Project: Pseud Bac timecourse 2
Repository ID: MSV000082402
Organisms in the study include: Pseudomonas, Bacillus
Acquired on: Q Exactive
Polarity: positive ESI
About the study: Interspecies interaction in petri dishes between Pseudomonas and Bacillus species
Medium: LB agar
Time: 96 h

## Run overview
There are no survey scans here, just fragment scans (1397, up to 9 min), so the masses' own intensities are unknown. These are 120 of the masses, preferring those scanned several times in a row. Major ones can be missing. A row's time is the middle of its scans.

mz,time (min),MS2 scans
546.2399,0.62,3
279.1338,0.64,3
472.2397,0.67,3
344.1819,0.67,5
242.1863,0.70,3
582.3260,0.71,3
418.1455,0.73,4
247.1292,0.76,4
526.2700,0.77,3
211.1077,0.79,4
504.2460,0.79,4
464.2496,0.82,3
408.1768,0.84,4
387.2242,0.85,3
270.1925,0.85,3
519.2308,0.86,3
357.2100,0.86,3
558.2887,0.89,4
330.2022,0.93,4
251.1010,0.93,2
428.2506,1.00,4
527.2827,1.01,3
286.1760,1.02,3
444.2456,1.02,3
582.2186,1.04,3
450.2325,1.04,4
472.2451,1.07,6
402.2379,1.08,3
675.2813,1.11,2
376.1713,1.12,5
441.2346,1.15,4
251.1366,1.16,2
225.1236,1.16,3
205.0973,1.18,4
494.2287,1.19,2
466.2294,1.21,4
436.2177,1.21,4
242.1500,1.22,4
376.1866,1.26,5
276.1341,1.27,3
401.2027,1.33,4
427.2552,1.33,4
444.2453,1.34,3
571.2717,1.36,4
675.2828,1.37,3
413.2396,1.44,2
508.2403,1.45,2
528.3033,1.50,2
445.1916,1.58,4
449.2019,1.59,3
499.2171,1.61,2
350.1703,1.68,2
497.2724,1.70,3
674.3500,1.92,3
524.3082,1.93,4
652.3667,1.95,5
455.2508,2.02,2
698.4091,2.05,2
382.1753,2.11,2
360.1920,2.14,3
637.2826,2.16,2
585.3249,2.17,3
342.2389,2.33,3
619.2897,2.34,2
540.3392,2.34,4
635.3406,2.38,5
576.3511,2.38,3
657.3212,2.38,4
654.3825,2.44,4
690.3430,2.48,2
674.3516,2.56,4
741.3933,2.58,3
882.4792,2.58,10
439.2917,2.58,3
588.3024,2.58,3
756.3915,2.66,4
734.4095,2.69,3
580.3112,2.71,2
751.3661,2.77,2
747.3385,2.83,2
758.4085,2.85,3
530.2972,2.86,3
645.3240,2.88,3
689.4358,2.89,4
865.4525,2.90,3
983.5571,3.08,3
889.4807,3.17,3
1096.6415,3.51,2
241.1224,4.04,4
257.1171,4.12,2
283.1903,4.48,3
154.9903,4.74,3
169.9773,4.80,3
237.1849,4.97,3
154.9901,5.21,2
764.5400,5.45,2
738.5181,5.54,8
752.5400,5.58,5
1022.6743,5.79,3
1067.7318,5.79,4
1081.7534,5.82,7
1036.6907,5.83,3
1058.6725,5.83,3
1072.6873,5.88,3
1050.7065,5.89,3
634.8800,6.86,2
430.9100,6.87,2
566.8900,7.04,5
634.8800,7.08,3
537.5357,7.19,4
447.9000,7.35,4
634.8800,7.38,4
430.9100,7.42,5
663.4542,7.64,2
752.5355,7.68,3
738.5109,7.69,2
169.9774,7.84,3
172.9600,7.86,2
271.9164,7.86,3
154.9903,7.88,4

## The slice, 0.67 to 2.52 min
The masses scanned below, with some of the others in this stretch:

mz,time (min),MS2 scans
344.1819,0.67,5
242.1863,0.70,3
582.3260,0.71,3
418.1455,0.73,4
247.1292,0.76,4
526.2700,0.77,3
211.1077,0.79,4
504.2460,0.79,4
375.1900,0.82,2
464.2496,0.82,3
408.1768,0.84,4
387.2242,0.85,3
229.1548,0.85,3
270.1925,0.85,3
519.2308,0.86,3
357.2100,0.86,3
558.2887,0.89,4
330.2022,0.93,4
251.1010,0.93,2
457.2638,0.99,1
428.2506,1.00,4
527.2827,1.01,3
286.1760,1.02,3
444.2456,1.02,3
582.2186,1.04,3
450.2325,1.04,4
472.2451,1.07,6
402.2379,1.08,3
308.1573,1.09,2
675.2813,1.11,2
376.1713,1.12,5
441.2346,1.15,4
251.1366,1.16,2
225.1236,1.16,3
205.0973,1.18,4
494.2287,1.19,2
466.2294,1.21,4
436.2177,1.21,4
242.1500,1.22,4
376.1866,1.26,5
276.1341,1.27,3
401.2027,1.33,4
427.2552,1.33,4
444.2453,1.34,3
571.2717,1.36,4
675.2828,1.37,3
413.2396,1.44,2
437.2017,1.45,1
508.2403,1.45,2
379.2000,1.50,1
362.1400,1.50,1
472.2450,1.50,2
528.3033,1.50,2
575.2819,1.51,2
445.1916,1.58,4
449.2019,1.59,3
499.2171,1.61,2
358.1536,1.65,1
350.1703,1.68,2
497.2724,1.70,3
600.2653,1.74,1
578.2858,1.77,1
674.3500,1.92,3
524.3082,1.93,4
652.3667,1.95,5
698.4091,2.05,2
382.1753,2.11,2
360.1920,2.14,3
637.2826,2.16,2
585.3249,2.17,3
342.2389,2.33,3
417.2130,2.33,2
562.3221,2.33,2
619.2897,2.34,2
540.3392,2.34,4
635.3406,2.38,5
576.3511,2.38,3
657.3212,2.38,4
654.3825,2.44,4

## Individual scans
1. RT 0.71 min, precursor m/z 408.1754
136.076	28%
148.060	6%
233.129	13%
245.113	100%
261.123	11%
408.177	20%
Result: [M+H]+ of C19H25N3O7; probably Tyr-Pro-Glu, NC(Cc1ccc(O)cc1)C(=O)N1CCCC1C(=O)NC(CCC(=O)O)C(=O)O or a near isomer. Confidence 0.77. Class: Polypeptides.
Peaks: m/z 136.076 C8H10NO+; m/z 148.060 C5H10NO4+; m/z 233.129 C13H17N2O2+; m/z 245.113 C10H17N2O5+; m/z 261.123 C14H17N2O3+; m/z 408.177 C19H26N3O7+ precursor

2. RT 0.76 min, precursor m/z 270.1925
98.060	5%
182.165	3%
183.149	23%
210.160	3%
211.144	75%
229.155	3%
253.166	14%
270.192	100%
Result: Tentatively cyclo(L-Leu-Arg), CC(C)CC1NC(=O)C(CCCNC(=N)N)NC1=O or a related isomer (C12H23N5O2, [M+H]+). Confidence 0.51. Class: Carboxylic acids and derivatives.
Peaks: m/z 98.060 C5H8NO+; m/z 183.149 C10H19N2O+ (loss of C2H5N3O); m/z 211.144 C11H19N2O2+ (loss of CH5N3); m/z 253.166 C12H21N4O2+ (loss of NH3); m/z 270.192 C12H24N5O2+ precursor
Possible structures for C12H23N5O2 [M+H]+ (probability): 36% cyclo(L-Leu-Arg), CC(C)CC1NC(=O)C(CCCNC(=N)N)NC1=O; 8% CCC(C)C1NC(=O)C(CCCNC(=N)N)NC1=O (in silico); 56% other

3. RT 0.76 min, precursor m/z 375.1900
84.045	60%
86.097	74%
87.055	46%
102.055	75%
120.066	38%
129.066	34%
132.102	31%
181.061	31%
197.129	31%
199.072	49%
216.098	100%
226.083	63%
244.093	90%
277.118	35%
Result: Low-mass fragments fit 132.102 C6H14NO2+, 129.066 C5H9N2O2+, 120.066 C4H10NO3+, 102.055 C4H8NO2+, 87.055 C3H7N2O+, 86.097 C5H12N+, 84.045 C4H6NO+. Formula: undetermined. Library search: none.

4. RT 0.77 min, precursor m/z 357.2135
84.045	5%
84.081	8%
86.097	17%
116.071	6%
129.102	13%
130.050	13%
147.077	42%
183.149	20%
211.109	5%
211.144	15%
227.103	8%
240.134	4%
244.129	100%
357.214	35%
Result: Tentatively Ile-Pro-Gln, CCC(C)C(N)C(=O)N1CCCC1C(=O)NC(CCC(N)=O)C(=O)O or a related isomer (C16H28N4O5, [M+H]+). Confidence 0.51.
Peaks: m/z 84.045 C4H6NO+; m/z 84.081 C5H10N+; m/z 86.097 C5H12N+; m/z 116.071 C5H10NO2+; m/z 129.102 C6H13N2O+; m/z 130.050 C5H8NO3+; m/z 147.077 C5H11N2O3+; m/z 183.149 C10H19N2O+; m/z 211.109 C10H15N2O3+; m/z 211.144 C11H19N2O2+; m/z 227.103 C10H15N2O4+; m/z 244.129 C10H18N3O4+; m/z 357.214 C16H29N4O5+ precursor
Possible structures for C16H28N4O5 [M+H]+ (probability): 12% Ile-Pro-Gln, CCC(C)C(N)C(=O)N1CCCC1C(=O)NC(CCC(N)=O)C(=O)O; 12% Leu-Pro-Gln, CC(C)CC(N)C(=O)N1CCCC1C(=O)NC(CCC(N)=O)C(=O)O; 76% other

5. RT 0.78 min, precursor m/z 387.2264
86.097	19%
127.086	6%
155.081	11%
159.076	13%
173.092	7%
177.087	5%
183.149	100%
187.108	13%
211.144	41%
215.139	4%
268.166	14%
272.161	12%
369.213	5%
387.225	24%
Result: Low-mass fragments fit 173.092 C7H13N2O3+, 159.076 C6H11N2O3+, 155.081 C7H11N2O2+, 127.086 C6H11N2O+, 86.097 C5H12N+. Tentative formulas, best first: C22H31N2O4+ 0.40. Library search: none.

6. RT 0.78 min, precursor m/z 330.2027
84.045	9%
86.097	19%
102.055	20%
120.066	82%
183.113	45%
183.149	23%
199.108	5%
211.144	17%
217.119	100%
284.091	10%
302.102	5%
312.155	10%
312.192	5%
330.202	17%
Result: Tentatively Ile-Pro-Thr, CCC(C)C(N)C(=O)N1CCCC1C(=O)NC(C(=O)O)C(C)O or a related isomer (C15H27N3O5, [M+H]+). Confidence 0.52.
Peaks: m/z 84.045 C4H6NO+; m/z 86.097 C5H12N+; m/z 102.055 C4H8NO2+; m/z 120.066 C4H10NO3+; m/z 183.113 C9H15N2O2+; m/z 183.149 C10H19N2O+; m/z 199.108 C9H15N2O3+; m/z 211.144 C11H19N2O2+; m/z 217.119 C9H17N2O4+; m/z 312.192 C15H26N3O4+ (loss of H2O); m/z 330.202 C15H28N3O5+ precursor
Possible structures for C15H27N3O5 [M+H]+ (probability): 23% Ile-Pro-Thr, CCC(C)C(N)C(=O)N1CCCC1C(=O)NC(C(=O)O)C(C)O; 9% Leu-Pro-Thr, CC(C)CC(N)C(=O)N1CCCC1C(=O)NC(C(=O)O)C(C)O; 68% other

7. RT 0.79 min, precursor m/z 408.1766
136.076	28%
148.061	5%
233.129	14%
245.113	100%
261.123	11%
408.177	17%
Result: [M+H]+ of C19H25N3O7; probably Tyr-Pro-Glu, NC(Cc1ccc(O)cc1)C(=O)N1CCCC1C(=O)NC(CCC(=O)O)C(=O)O or a near isomer. Confidence 0.77. Class: Polypeptides.
Peaks: m/z 136.076 C8H10NO+; m/z 148.061 C5H10NO4+; m/z 233.129 C13H17N2O2+; m/z 245.113 C10H17N2O5+; m/z 261.123 C14H17N2O3+; m/z 408.177 C19H26N3O7+ precursor

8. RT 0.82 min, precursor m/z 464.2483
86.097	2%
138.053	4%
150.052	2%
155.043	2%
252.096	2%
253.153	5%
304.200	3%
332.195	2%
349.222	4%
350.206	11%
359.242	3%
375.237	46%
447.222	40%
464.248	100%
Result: C20H35N5NaO6+; most likely C20H35N5O6 as [M+Na]+. No structure assigned. Confidence 0.98.
Peaks: m/z 86.097 C5H12N+; m/z 138.053 C5H9NNaO2+; m/z 155.043 C4H8N2NaO3+; m/z 252.096 C9H15N3NaO4+; m/z 253.153 C11H22N2NaO3+; m/z 304.200 C15H27N3NaO2+; m/z 349.222 C16H30N4NaO3+; m/z 350.206 C16H29N3NaO4+; m/z 375.237 C18H32N4NaO3+ (loss of C2H3NO3); m/z 447.222 C20H32N4NaO6+ (loss of NH3); m/z 464.248 C20H35N5NaO6+ precursor
Possible structures for C20H35N5O6 [M+Na]+ (probability): 13% CC(C)CC(N)C(=O)NC(C(=O)N1CCCC1C(=O)NC(CC(N)=O)C(=O)O)C(C)C (in silico); 3% CCC(C)C(N)C(=O)NC(C(=O)N1CCCC1C(=O)NC(CC(N)=O)C(=O)O)C(C)C (in silico); 84% other

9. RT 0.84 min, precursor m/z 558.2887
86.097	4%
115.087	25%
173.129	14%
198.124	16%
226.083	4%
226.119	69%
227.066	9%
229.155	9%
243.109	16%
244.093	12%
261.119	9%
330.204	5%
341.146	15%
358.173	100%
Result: C23H40N7O9+; most likely C23H39N7O9 as [M+H]+. No structure assigned. Confidence 1.00. Class: Polypeptides.
Peaks: m/z 115.087 C5H11N2O+; m/z 173.129 C8H17N2O2+; m/z 198.124 C9H16N3O2+; m/z 226.119 C10H16N3O3+; m/z 227.066 C9H11N2O5+; m/z 229.155 C11H21N2O3+; m/z 243.109 C9H15N4O4+; m/z 244.093 C9H14N3O5+; m/z 261.119 C9H17N4O5+; m/z 341.146 C14H21N4O6+; m/z 358.173 C14H24N5O6+
Possible structures for C23H39N7O9 [M+H]+ (probability): 16% CC(C)CC(NC(=O)C(N)CO)C(=O)N1CCCC1C(=O)NC(CCC(N)=O)C(=O)NC(CC(N)=O)C(=O)O; 9% CCC(C)C(NC(=O)C(N)CO)C(=O)N1CCCC1C(=O)NC(CCC(N)=O)C(=O)NC(CC(N)=O)C(=O)O (in silico); 75% other

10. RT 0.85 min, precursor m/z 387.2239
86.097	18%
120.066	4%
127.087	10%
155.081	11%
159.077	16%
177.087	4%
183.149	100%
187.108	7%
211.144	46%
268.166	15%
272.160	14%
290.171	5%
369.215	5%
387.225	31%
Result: C17H31N4O6+; most likely C17H30N4O6 as [M+H]+. No structure assigned. Confidence 0.99.
Peaks: m/z 86.097 C5H12N+; m/z 120.066 C4H10NO3+; m/z 127.087 C6H11N2O+; m/z 155.081 C7H11N2O2+; m/z 159.077 C6H11N2O3+; m/z 177.087 C6H13N2O4+; m/z 183.149 C10H19N2O+; m/z 187.108 C8H15N2O3+; m/z 211.144 C11H19N2O2+; m/z 268.166 C13H22N3O3+; m/z 272.160 C12H22N3O4+; m/z 290.171 C12H24N3O5+ (loss of C5H7NO); m/z 369.215 C17H29N4O5+ (loss of H2O); m/z 387.225 C17H31N4O6+ precursor
Possible structures for C17H30N4O6 [M+H]+ (probability): 13% CC(C)CC(NC(=O)C1CCCN1)C(=O)NCC(=O)NC(C(=O)O)C(C)O (in silico); 7% CCC(C)C(NC(=O)C1CCCN1)C(=O)NCC(=O)NC(C(=O)O)C(C)O (in silico); 80% other

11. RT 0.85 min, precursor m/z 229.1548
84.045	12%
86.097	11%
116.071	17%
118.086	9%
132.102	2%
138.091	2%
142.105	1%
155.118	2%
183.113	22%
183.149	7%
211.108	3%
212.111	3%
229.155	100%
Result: The ion is C11H21N2O3+. Confidence 0.99. Class: Carboxylic acids and derivatives. May be an in-source fragment.
Peaks: m/z 84.045 C4H6NO+; m/z 86.097 C5H12N+; m/z 116.071 C5H10NO2+; m/z 118.086 C5H12NO2+; m/z 132.102 C6H14NO2+ (loss of C5H7NO); m/z 138.091 C8H12NO+ (loss of C3H9NO2); m/z 155.118 C8H15N2O+ (loss of C3H6O2); m/z 183.113 C9H15N2O2+ (loss of C2H6O); m/z 183.149 C10H19N2O+ (loss of CH2O2); m/z 229.155 C11H21N2O3+ precursor

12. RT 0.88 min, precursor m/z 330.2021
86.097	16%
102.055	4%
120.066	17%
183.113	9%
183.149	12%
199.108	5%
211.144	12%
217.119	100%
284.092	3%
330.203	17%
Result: The ion is C15H28N3O5+. May be an in-source fragment. Confidence 1.00.
Peaks: m/z 86.097 C5H12N+; m/z 102.055 C4H8NO2+; m/z 120.066 C4H10NO3+; m/z 183.113 C9H15N2O2+; m/z 183.149 C10H19N2O+; m/z 199.108 C9H15N2O3+; m/z 211.144 C11H19N2O2+; m/z 217.119 C9H17N2O4+; m/z 330.203 C15H28N3O5+ precursor

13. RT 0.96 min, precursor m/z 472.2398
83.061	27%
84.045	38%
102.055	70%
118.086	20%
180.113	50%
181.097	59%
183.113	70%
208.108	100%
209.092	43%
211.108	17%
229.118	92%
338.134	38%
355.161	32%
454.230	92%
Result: C20H34N5O8+; most likely C20H33N5O8 as [M+H]+. No structure assigned. Confidence 0.72.
Peaks: m/z 83.061 C4H7N2+; m/z 84.045 C4H6NO+; m/z 102.055 C4H8NO2+; m/z 118.086 C5H12NO2+; m/z 180.113 C9H14N3O+; m/z 181.097 C9H13N2O2+; m/z 183.113 C9H15N2O2+; m/z 208.108 C10H14N3O2+; m/z 209.092 C10H13N2O3+; m/z 211.108 C10H15N2O3+; m/z 229.118 C10H17N2O4+; m/z 338.134 C15H20N3O6+; m/z 355.161 C15H23N4O6+; m/z 454.230 C20H32N5O7+ (loss of H2O)
Possible structures for C20H33N5O8 [M+H]+ (probability): 13% CC(C)C(NC(=O)C(CCC(=O)O)NC(=O)C1CCCN1C(=O)C(N)CCC(N)=O)C(=O)O (in silico); 3% CC(C)C(NC(=O)C(CCC(=O)O)NC(=O)C(CCC(N)=O)NC(=O)C1CCCN1)C(=O)O (in silico); 84% other

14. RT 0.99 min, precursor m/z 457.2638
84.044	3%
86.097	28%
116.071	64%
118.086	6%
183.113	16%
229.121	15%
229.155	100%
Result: Tentative composition C21H37N4O7+. A better scan would help confirm this. Confidence 0.75.
Peaks: m/z 86.097 C5H12N+; m/z 116.071 C5H10NO2+; m/z 118.086 C5H12NO2+; m/z 183.113 C9H15N2O2+; m/z 229.121 C13H15N3O+•; m/z 229.155 C11H21N2O3+

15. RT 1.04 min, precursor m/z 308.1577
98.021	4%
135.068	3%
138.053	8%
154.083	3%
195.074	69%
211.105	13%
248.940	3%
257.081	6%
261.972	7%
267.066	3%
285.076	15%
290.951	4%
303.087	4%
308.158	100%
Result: C13H23N3NaO4+; most likely C13H23N3O4 as [M+Na]+. No structure assigned. Confidence 0.89.
Peaks: m/z 98.021 C2H5NNaO2+; m/z 138.053 C5H9NNaO2+; m/z 154.083 C6H13NNaO2+; m/z 195.074 C7H12N2NaO3+; m/z 211.105 C8H16N2NaO3+ (loss of C5H7NO); m/z 308.158 C13H23N3NaO4+ precursor

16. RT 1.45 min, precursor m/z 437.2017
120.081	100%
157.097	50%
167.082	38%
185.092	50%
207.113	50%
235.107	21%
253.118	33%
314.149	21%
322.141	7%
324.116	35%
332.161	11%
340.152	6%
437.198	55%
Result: Low-mass fragments fit 167.082 C8H11N2O2+, 157.097 C7H13N2O2+, 120.081 C8H10N+. Formula: undetermined. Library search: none.

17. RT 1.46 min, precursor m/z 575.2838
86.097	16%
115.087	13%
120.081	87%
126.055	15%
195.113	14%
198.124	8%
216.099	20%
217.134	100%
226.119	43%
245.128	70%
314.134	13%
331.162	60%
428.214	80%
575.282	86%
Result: [M+H]+ of C27H38N6O8; probably NC(=O)CCC(NC(=O)C1CCCN1C(=O)C1CCCN1C(=O)C(N)Cc1ccccc1)C(=O)NC(CO)C(=O)O or a near isomer. Confidence 0.72.
Peaks: m/z 86.097 C5H12N+; m/z 115.087 C5H11N2O+; m/z 120.081 C8H10N+; m/z 126.055 C6H8NO2+; m/z 195.113 C10H15N2O2+; m/z 198.124 C9H16N3O2+; m/z 216.099 C8H14N3O4+; m/z 217.134 C13H17N2O+; m/z 226.119 C10H16N3O3+; m/z 245.128 C14H17N2O2+; m/z 314.134 C11H18N6O5+•; m/z 331.162 C13H23N4O6+; m/z 428.214 C18H30N5O7+; m/z 575.282 C27H39N6O8+ precursor

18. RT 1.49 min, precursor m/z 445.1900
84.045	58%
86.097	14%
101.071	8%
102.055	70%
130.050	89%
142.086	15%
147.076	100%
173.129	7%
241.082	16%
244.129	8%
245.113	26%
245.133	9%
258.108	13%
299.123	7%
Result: Probably not a sample metabolite as such: magnesium adduct ion, MgC16H36NO9Cl+. Confidence 0.55.

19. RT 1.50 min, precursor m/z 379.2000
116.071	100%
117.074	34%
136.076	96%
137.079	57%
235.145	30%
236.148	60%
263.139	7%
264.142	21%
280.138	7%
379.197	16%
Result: Low-mass fragments fit 136.076 C8H10NO+, 116.071 C5H10NO2+. Formula: undetermined. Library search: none.

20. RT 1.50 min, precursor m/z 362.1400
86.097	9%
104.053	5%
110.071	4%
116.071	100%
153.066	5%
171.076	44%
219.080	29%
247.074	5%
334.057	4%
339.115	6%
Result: Tentatively Asp-Met-Pro, CSCCC(NC(=O)C(N)CC(=O)O)C(=O)N1CCCC1C(=O)O or a related isomer (C14H23N3O6S, [M+H]+). Confidence 0.53. Class: Carboxylic acids and derivatives.
Peaks: m/z 86.097 C5H12N+; m/z 104.053 C4H10NS+; m/z 116.071 C5H10NO2+; m/z 153.066 C7H9N2O2+; m/z 171.076 C7H11N2O3+; m/z 219.080 C8H15N2O3S+; m/z 247.074 C9H15N2O4S+
Possible structures for C14H23N3O6S [M+H]+ (probability): 41% Asp-Met-Pro, CSCCC(NC(=O)C(N)CC(=O)O)C(=O)N1CCCC1C(=O)O; 4% Met-Asp-Pro, CSCCC(N)C(=O)NC(CC(=O)O)C(=O)N1CCCC1C(=O)O; 55% other

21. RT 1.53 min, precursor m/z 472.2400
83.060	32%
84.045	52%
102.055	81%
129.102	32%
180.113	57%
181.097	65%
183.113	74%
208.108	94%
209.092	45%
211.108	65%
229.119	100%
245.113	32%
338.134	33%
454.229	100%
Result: C20H34N5O8+; most likely C20H33N5O8 as [M+H]+. No structure assigned. Confidence 0.71.
Peaks: m/z 83.060 C4H7N2+; m/z 84.045 C4H6NO+; m/z 102.055 C4H8NO2+; m/z 129.102 C6H13N2O+; m/z 180.113 C9H14N3O+; m/z 181.097 C9H13N2O2+; m/z 183.113 C9H15N2O2+; m/z 208.108 C10H14N3O2+; m/z 209.092 C10H13N2O3+; m/z 211.108 C10H15N2O3+; m/z 229.119 C10H17N2O4+; m/z 245.113 C10H17N2O5+; m/z 338.134 C15H20N3O6+; m/z 454.229 C20H32N5O7+ (loss of H2O)
Possible structures for C20H33N5O8 [M+H]+ (probability): 13% CC(C)C(NC(=O)C(CCC(=O)O)NC(=O)C1CCCN1C(=O)C(N)CCC(N)=O)C(=O)O (in silico); 3% CC(C)C(NC(=O)C(CCC(=O)O)NC(=O)C(CCC(N)=O)NC(=O)C1CCCN1)C(=O)O (in silico); 84% other

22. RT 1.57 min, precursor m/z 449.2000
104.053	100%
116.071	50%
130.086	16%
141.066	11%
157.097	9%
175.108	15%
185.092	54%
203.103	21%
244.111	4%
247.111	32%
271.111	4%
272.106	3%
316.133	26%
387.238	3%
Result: C19H30N4NaO7+; most likely C19H30N4O7 as [M+Na]+. No structure assigned. A better scan would help confirm this. Confidence 0.85.
Peaks: m/z 116.071 C5H10NO2+; m/z 130.086 C6H12NO2+; m/z 141.066 C6H9N2O2+; m/z 157.097 C7H13N2O2+; m/z 175.108 C7H15N2O3+; m/z 185.092 C8H13N2O3+; m/z 203.103 C8H15N2O4+
Possible structures for C19H30N4O7 [M+Na]+ (probability): 12% CC(C)C(NC(=O)C1CCCN1C(=O)C(NC(=O)C1CCC(=O)N1)C(C)O)C(=O)O (in silico); 88% other

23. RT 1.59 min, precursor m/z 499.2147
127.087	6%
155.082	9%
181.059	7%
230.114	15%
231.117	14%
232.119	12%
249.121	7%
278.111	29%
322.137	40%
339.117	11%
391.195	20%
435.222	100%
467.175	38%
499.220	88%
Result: Low-mass fragments fit 155.082 C7H11N2O2+, 127.087 C6H11N2O+. Formula: undetermined. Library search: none.

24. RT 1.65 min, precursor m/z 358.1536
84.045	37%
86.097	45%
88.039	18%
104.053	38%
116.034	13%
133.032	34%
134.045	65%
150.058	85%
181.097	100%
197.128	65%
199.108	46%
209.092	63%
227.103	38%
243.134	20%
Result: Low-mass fragments fit 116.034 C4H6NO3+, 88.039 C3H6NO2+, 86.097 C5H12N+, 84.045 C4H6NO+. Formula: undetermined. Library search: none.

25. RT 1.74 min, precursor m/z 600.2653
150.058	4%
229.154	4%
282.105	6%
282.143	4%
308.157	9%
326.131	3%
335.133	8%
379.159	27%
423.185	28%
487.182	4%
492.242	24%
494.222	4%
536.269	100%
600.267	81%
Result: Tentative composition C24H43N5NaO9S+. Another ion of the same compound would help confirm this. Confidence 0.69.
Peaks: m/z 150.058 C5H12NO2S+; m/z 229.154 C11H21N2O3+; m/z 308.157 C10H22N5O6+; m/z 492.242 C21H35N5NaO7+; m/z 536.269 C23H39N5NaO8+ (loss of CH4OS); m/z 600.267 C24H43N5NaO9S+ precursor

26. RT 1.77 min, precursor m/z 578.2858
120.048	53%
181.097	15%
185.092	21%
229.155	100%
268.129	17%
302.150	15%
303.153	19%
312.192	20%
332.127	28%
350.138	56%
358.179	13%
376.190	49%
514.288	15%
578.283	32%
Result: Tentative composition C24H44N5O9S+. Confidence 0.59.
Peaks: m/z 120.048 C4H10NOS+; m/z 181.097 C9H13N2O2+; m/z 185.092 C8H13N2O3+; m/z 229.155 C11H21N2O3+; m/z 268.129 C12H18N3O4+; m/z 303.153 C17H23N2OS+; m/z 312.192 C15H26N3O4+; m/z 332.127 C13H22N3O5S+; m/z 350.138 C13H24N3O6S+; m/z 358.179 C16H28N3O4S+; m/z 376.190 C16H30N3O5S+; m/z 514.288 C23H40N5O8+ (loss of CH4OS); m/z 578.283 C24H44N5O9S+ precursor

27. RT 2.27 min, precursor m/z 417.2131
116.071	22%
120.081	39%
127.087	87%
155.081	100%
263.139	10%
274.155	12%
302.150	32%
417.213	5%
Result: C21H29N4O5+; most likely C21H28N4O5 as [M+H]+. No structure assigned. Confidence 0.99. Class: Polypeptides.
Peaks: m/z 116.071 C5H10NO2+; m/z 120.081 C8H10N+; m/z 127.087 C6H11N2O+; m/z 155.081 C7H11N2O2+; m/z 263.139 C14H19N2O3+; m/z 274.155 C15H20N3O2+; m/z 302.150 C16H20N3O3+; m/z 417.213 C21H29N4O5+ precursor
Possible structures for C21H28N4O5 [M+H]+ (probability): 21% NCC(=O)N1CCCC1C(=O)NC(Cc1ccccc1)C(=O)N1CCCC1C(=O)O (in silico); 79% other

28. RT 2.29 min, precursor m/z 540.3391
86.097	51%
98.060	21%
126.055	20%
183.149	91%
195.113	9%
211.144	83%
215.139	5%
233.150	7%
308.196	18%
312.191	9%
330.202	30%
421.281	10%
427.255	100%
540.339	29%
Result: C26H46N5O7+; most likely C26H45N5O7 as [M+H]+. No structure assigned. Confidence 1.00. Class: Polypeptides.
Peaks: m/z 86.097 C5H12N+; m/z 98.060 C5H8NO+; m/z 126.055 C6H8NO2+; m/z 183.149 C10H19N2O+; m/z 195.113 C10H15N2O2+; m/z 211.144 C11H19N2O2+; m/z 215.139 C10H19N2O3+; m/z 233.150 C10H21N2O4+; m/z 308.196 C16H26N3O3+; m/z 312.191 C15H26N3O4+; m/z 330.202 C15H28N3O5+; m/z 421.281 C22H37N4O4+; m/z 427.255 C20H35N4O6+; m/z 540.339 C26H46N5O7+ precursor
Possible structures for C26H45N5O7 [M+H]+ (probability): 46% CCC(C)C(N)C(=O)N1CCCC1C(=O)N1CCCC1C(=O)NC(CC(C)C)C(=O)NC(C(=O)O)C(C)O; 4% CCC(C)C(N)C(=O)N1CCCC1C(=O)N1CCCC1C(=O)NC(C(=O)NC(C(=O)O)C(C)O)C(C)CC (in silico); 3% CC(C)CC(N)C(=O)N1CCCC1C(=O)N1CCCC1C(=O)NC(CC(C)C)C(=O)NC(C(=O)O)C(C)O (in silico); 47% other

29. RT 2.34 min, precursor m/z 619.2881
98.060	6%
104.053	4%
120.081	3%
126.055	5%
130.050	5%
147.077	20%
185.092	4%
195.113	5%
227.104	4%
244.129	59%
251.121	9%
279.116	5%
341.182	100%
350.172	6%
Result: C29H43N6O7S+; most likely C29H42N6O7S as [M+H]+. No structure assigned. Confidence 0.98.
Peaks: m/z 98.060 C5H8NO+; m/z 104.053 C4H10NS+; m/z 126.055 C6H8NO2+; m/z 130.050 C5H8NO3+; m/z 147.077 C5H11N2O3+; m/z 195.113 C10H15N2O2+; m/z 244.129 C10H18N3O4+; m/z 251.121 C13H19N2OS+; m/z 279.116 C14H19N2O2S+; m/z 341.182 C15H25N4O5+; m/z 350.172 C17H24N3O5+
Possible structures for C29H42N6O7S [M+H]+ (probability): 22% CSCCC(N)C(=O)NC(Cc1ccccc1)C(=O)N1CCCC1C(=O)N1CCCC1C(=O)NC(CCC(N)=O)C(=O)O (in silico); 78% other

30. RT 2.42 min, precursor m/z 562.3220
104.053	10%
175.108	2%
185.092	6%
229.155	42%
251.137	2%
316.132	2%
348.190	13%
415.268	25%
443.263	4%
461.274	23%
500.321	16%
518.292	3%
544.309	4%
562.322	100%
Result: Elutes with scan 28, and the two masses fit one molecule, C26H45N5O7, as [M+H]+ there and [M+Na]+ here. Tentatively CCC(C)C(N)C(=O)N1CCCC1C(=O)N1CCCC1C(=O)NC(CC(C)C)C(=O)NC(C(=O)O)C(C)O or a related isomer (C26H45N5O7, [M+Na]+). Confidence 0.52.
Peaks: m/z 175.108 C7H15N2O3+; m/z 185.092 C8H13N2O3+; m/z 229.155 C11H21N2O3+; m/z 251.137 C11H20N2NaO3+; m/z 348.190 C16H27N3NaO4+; m/z 443.263 C22H36N4NaO4+; m/z 461.274 C22H38N4NaO5+; m/z 500.321 C25H43N5NaO4+ (loss of CH2O3); m/z 544.309 C26H43N5NaO6+ (loss of H2O); m/z 562.322 C26H45N5NaO7+ precursor
Possible structures for C26H45N5O7 [M+Na]+ (probability): 26% CCC(C)C(N)C(=O)N1CCCC1C(=O)N1CCCC1C(=O)NC(CC(C)C)C(=O)NC(C(=O)O)C(C)O; 5% CCC(C)C(N)C(=O)N1CCCC1C(=O)N1CCCC1C(=O)NC(C(=O)NC(C(=O)O)C(C)O)C(C)CC (in silico); 3% CC(C)CC(N)C(=O)N1CCCC1C(=O)N1CCCC1C(=O)NC(CC(C)C)C(=O)NC(C(=O)O)C(C)O (in silico); 3% CCC(C)C(NC(=O)C1CCCN1C(=O)C1CCCN1C(=O)C(N)CC(C)C)C(=O)NC(C(=O)O)C(C)O (in silico); 63% other

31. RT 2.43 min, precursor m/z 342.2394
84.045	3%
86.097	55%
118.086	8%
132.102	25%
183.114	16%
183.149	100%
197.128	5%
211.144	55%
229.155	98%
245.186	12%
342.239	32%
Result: diprotin A, CCC(C)C(N)C(=O)N1CCCC1C(=O)NC(C(=O)O)C(C)CC or a close isomer (C17H31N3O4, [M+H]+). Confidence 0.96. Class: Carboxylic acids and derivatives.
Peaks: m/z 86.097 C5H12N+; m/z 118.086 C5H12NO2+; m/z 132.102 C6H14NO2+; m/z 183.114 C9H15N2O2+; m/z 183.149 C10H19N2O+; m/z 197.128 C10H17N2O2+; m/z 211.144 C11H19N2O2+; m/z 229.155 C11H21N2O3+; m/z 245.186 C12H25N2O3+ (loss of C5H7NO); m/z 342.239 C17H32N3O4+ precursor
Possible structures for C17H31N3O4 [M+H]+ (probability): 19% diprotin A, CCC(C)C(N)C(=O)N1CCCC1C(=O)NC(C(=O)O)C(C)CC; 7% Leu-Pro-Ile, CCC(C)C(NC(=O)C1CCCN1C(=O)C(N)CC(C)C)C(=O)O; 6% Ile-Pro-Leu, CCC(C)C(N)C(=O)N1CCCC1C(=O)NC(CC(C)C)C(=O)O; 5% Leu-Pro-Leu, CC(C)CC(N)C(=O)N1CCCC1C(=O)NC(CC(C)C)C(=O)O; 63% other

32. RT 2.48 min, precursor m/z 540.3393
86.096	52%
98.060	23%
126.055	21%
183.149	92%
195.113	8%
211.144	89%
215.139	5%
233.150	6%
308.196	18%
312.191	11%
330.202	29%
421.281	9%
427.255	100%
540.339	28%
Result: Comes out with scan 30, and together they fit one molecule, C26H45N5O7, as [M+Na]+ there and [M+H]+ here. So this ion is probably C26H46N5O7+.
Peaks: m/z 86.096 C5H12N+; m/z 98.060 C5H8NO+; m/z 126.055 C6H8NO2+; m/z 183.149 C10H19N2O+; m/z 195.113 C10H15N2O2+; m/z 211.144 C11H19N2O2+; m/z 215.139 C10H19N2O3+; m/z 233.150 C10H21N2O4+; m/z 308.196 C16H26N3O3+; m/z 312.191 C15H26N3O4+; m/z 330.202 C15H28N3O5+; m/z 421.281 C22H37N4O4+; m/z 427.255 C20H35N4O6+; m/z 540.339 C26H46N5O7+ precursor
Possible structures for C26H45N5O7 [M+H]+ (probability): 46% CCC(C)C(N)C(=O)N1CCCC1C(=O)N1CCCC1C(=O)NC(CC(C)C)C(=O)NC(C(=O)O)C(C)O; 4% CCC(C)C(N)C(=O)N1CCCC1C(=O)N1CCCC1C(=O)NC(C(=O)NC(C(=O)O)C(C)O)C(C)CC (in silico); 3% CC(C)CC(N)C(=O)N1CCCC1C(=O)N1CCCC1C(=O)NC(CC(C)C)C(=O)NC(C(=O)O)C(C)O (in silico); 47% other

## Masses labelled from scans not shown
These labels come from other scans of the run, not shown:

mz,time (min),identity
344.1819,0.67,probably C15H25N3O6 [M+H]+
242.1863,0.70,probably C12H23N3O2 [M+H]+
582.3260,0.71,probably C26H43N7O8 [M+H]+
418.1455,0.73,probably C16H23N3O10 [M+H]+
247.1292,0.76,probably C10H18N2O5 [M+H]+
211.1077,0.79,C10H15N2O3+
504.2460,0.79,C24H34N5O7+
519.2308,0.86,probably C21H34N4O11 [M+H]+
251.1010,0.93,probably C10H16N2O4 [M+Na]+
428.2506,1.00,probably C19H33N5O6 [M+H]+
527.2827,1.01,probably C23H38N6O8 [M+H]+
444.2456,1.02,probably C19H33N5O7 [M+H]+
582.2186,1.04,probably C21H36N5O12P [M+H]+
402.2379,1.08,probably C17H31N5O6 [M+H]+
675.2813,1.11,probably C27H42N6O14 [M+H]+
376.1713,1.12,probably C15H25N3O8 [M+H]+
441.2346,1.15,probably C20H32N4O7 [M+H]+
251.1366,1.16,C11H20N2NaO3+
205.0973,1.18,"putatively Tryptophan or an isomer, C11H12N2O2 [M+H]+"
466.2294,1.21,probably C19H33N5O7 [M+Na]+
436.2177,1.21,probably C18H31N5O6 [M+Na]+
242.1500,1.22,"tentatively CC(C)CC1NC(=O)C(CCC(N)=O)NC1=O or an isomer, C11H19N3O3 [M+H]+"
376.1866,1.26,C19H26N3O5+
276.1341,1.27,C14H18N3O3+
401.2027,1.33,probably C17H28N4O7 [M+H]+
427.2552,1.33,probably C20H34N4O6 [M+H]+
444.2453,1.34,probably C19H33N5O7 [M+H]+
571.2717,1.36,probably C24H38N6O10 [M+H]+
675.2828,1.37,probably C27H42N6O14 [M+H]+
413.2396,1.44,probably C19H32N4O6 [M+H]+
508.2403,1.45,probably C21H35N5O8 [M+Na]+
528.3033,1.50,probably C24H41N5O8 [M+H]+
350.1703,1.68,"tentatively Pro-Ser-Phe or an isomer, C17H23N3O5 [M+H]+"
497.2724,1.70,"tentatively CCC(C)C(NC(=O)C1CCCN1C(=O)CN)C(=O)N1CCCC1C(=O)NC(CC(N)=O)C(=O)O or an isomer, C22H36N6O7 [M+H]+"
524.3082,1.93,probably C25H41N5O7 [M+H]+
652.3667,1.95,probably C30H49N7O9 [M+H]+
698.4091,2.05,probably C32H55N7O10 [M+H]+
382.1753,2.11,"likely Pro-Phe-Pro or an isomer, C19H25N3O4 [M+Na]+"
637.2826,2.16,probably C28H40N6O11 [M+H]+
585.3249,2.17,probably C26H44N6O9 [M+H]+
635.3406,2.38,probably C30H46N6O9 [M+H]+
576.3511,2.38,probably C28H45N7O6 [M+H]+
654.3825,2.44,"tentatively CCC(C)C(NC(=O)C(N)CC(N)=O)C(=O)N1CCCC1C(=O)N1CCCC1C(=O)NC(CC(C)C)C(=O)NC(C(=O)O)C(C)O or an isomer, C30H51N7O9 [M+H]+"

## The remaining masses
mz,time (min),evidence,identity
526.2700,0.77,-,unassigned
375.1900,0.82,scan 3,unassigned
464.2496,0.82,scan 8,probably C20H35N5O6 [M+Na]+
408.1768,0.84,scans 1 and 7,"likely Tyr-Pro-Glu or an isomer, C19H25N3O7 [M+H]+"
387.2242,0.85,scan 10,probably C17H30N4O6 [M+H]+
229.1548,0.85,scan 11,C11H21N2O3+
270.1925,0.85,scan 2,"tentatively cyclo(L-Leu-Arg) or an isomer, C12H23N5O2 [M+H]+"
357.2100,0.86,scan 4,"tentatively Ile-Pro-Gln or an isomer, C16H28N4O5 [M+H]+"
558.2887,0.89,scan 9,probably C23H39N7O9 [M+H]+
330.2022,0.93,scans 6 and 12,"tentatively Ile-Pro-Thr or an isomer, C15H27N3O5 [M+H]+"
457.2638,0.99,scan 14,tentatively C21H37N4O7+
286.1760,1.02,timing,probably [M+H]+ of the molecule that gives 308.1573 (C13H23N3O4)
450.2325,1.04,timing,probably [M+Na]+ of the molecule that gives 428.2506 (C19H33N5O6)
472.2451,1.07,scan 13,probably C20H33N5O8 [M+H]+
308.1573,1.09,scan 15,probably C13H23N3O4 [M+Na]+
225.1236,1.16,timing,probably [M+H-NH3]+ of the molecule that gives 242.1500 (tentatively CC(C)CC1NC(=O)C(CCC(N)=O)NC1=O or an isomer)
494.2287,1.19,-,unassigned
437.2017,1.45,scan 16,unassigned
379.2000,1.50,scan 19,unassigned
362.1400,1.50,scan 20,"tentatively Asp-Met-Pro or an isomer, C14H23N3O6S [M+H]+"
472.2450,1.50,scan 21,probably C20H33N5O8 [M+H]+
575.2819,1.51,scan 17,"likely NC(=O)CCC(NC(=O)C1CCCN1C(=O)C1CCCN1C(=O)C(N)Cc1ccccc1)C(=O)NC(CO)C(=O)O or an isomer, C27H38N6O8 [M+H]+"
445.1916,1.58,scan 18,probably a magnesium adduct ion
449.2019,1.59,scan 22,probably C19H30N4O7 [M+Na]+
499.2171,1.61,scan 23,unassigned
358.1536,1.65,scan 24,unassigned
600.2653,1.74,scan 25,tentatively C24H43N5NaO9S+
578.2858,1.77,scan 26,tentatively C24H44N5O9S+
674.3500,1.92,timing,probably [M+Na]+ of the molecule that gives 652.3667 (C30H49N7O9)
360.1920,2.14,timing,probably [M+H]+ of the molecule that gives 382.1753 (likely Pro-Phe-Pro or an isomer)
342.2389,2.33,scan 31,"diprotin A or an isomer, C17H31N3O4 [M+H]+"
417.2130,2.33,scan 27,probably C21H28N4O5 [M+H]+
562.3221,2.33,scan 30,"tentatively CCC(C)C(N)C(=O)N1CCCC1C(=O)N1CCCC1C(=O)NC(CC(C)C)C(=O)NC(C(=O)O)C(C)O or an isomer, C26H45N5O7 [M+Na]+"
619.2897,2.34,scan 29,probably C29H42N6O7S [M+H]+
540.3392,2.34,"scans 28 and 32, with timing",probably [M+H]+ of the molecule that gives 562.3221 (C26H45N5O7)
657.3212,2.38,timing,probably [M+Na]+ of the molecule that gives 635.3406 (C30H46N6O9)

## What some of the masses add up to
- At 1.00 min, 2 masses probably come from one molecule, C19H33N5O6: 428.2506 [M+H]+ and 450.2325 [M+Na]+.
- At 1.09 min, 2 masses probably come from one molecule, C13H23N3O4: 308.1573 [M+Na]+ and 286.1760 [M+H]+.
- At 1.22 min, 2 masses probably come from one molecule, tentatively CC(C)CC1NC(=O)C(CCC(N)=O)NC1=O or an isomer (C11H19N3O3): 242.1500 [M+H]+ and 225.1236 [M+H-NH3]+.
- At 1.95 min, 2 masses probably come from one molecule, C30H49N7O9: 652.3667 [M+H]+ and 674.3500 [M+Na]+.
- At 2.11 min, 2 masses probably come from one molecule, likely Pro-Phe-Pro or an isomer (C19H25N3O4): 382.1753 [M+Na]+ and 360.1920 [M+H]+.
- At 2.33 min, 2 masses probably come from one molecule, tentatively CCC(C)C(N)C(=O)N1CCCC1C(=O)N1CCCC1C(=O)NC(CC(C)C)C(=O)NC(C(=O)O)C(C)O or an isomer (C26H45N5O7): 562.3221 [M+Na]+ and 540.3392 [M+H]+.
- At 2.38 min, 2 masses probably come from one molecule, C30H46N6O9: 635.3406 [M+H]+ and 657.3212 [M+Na]+.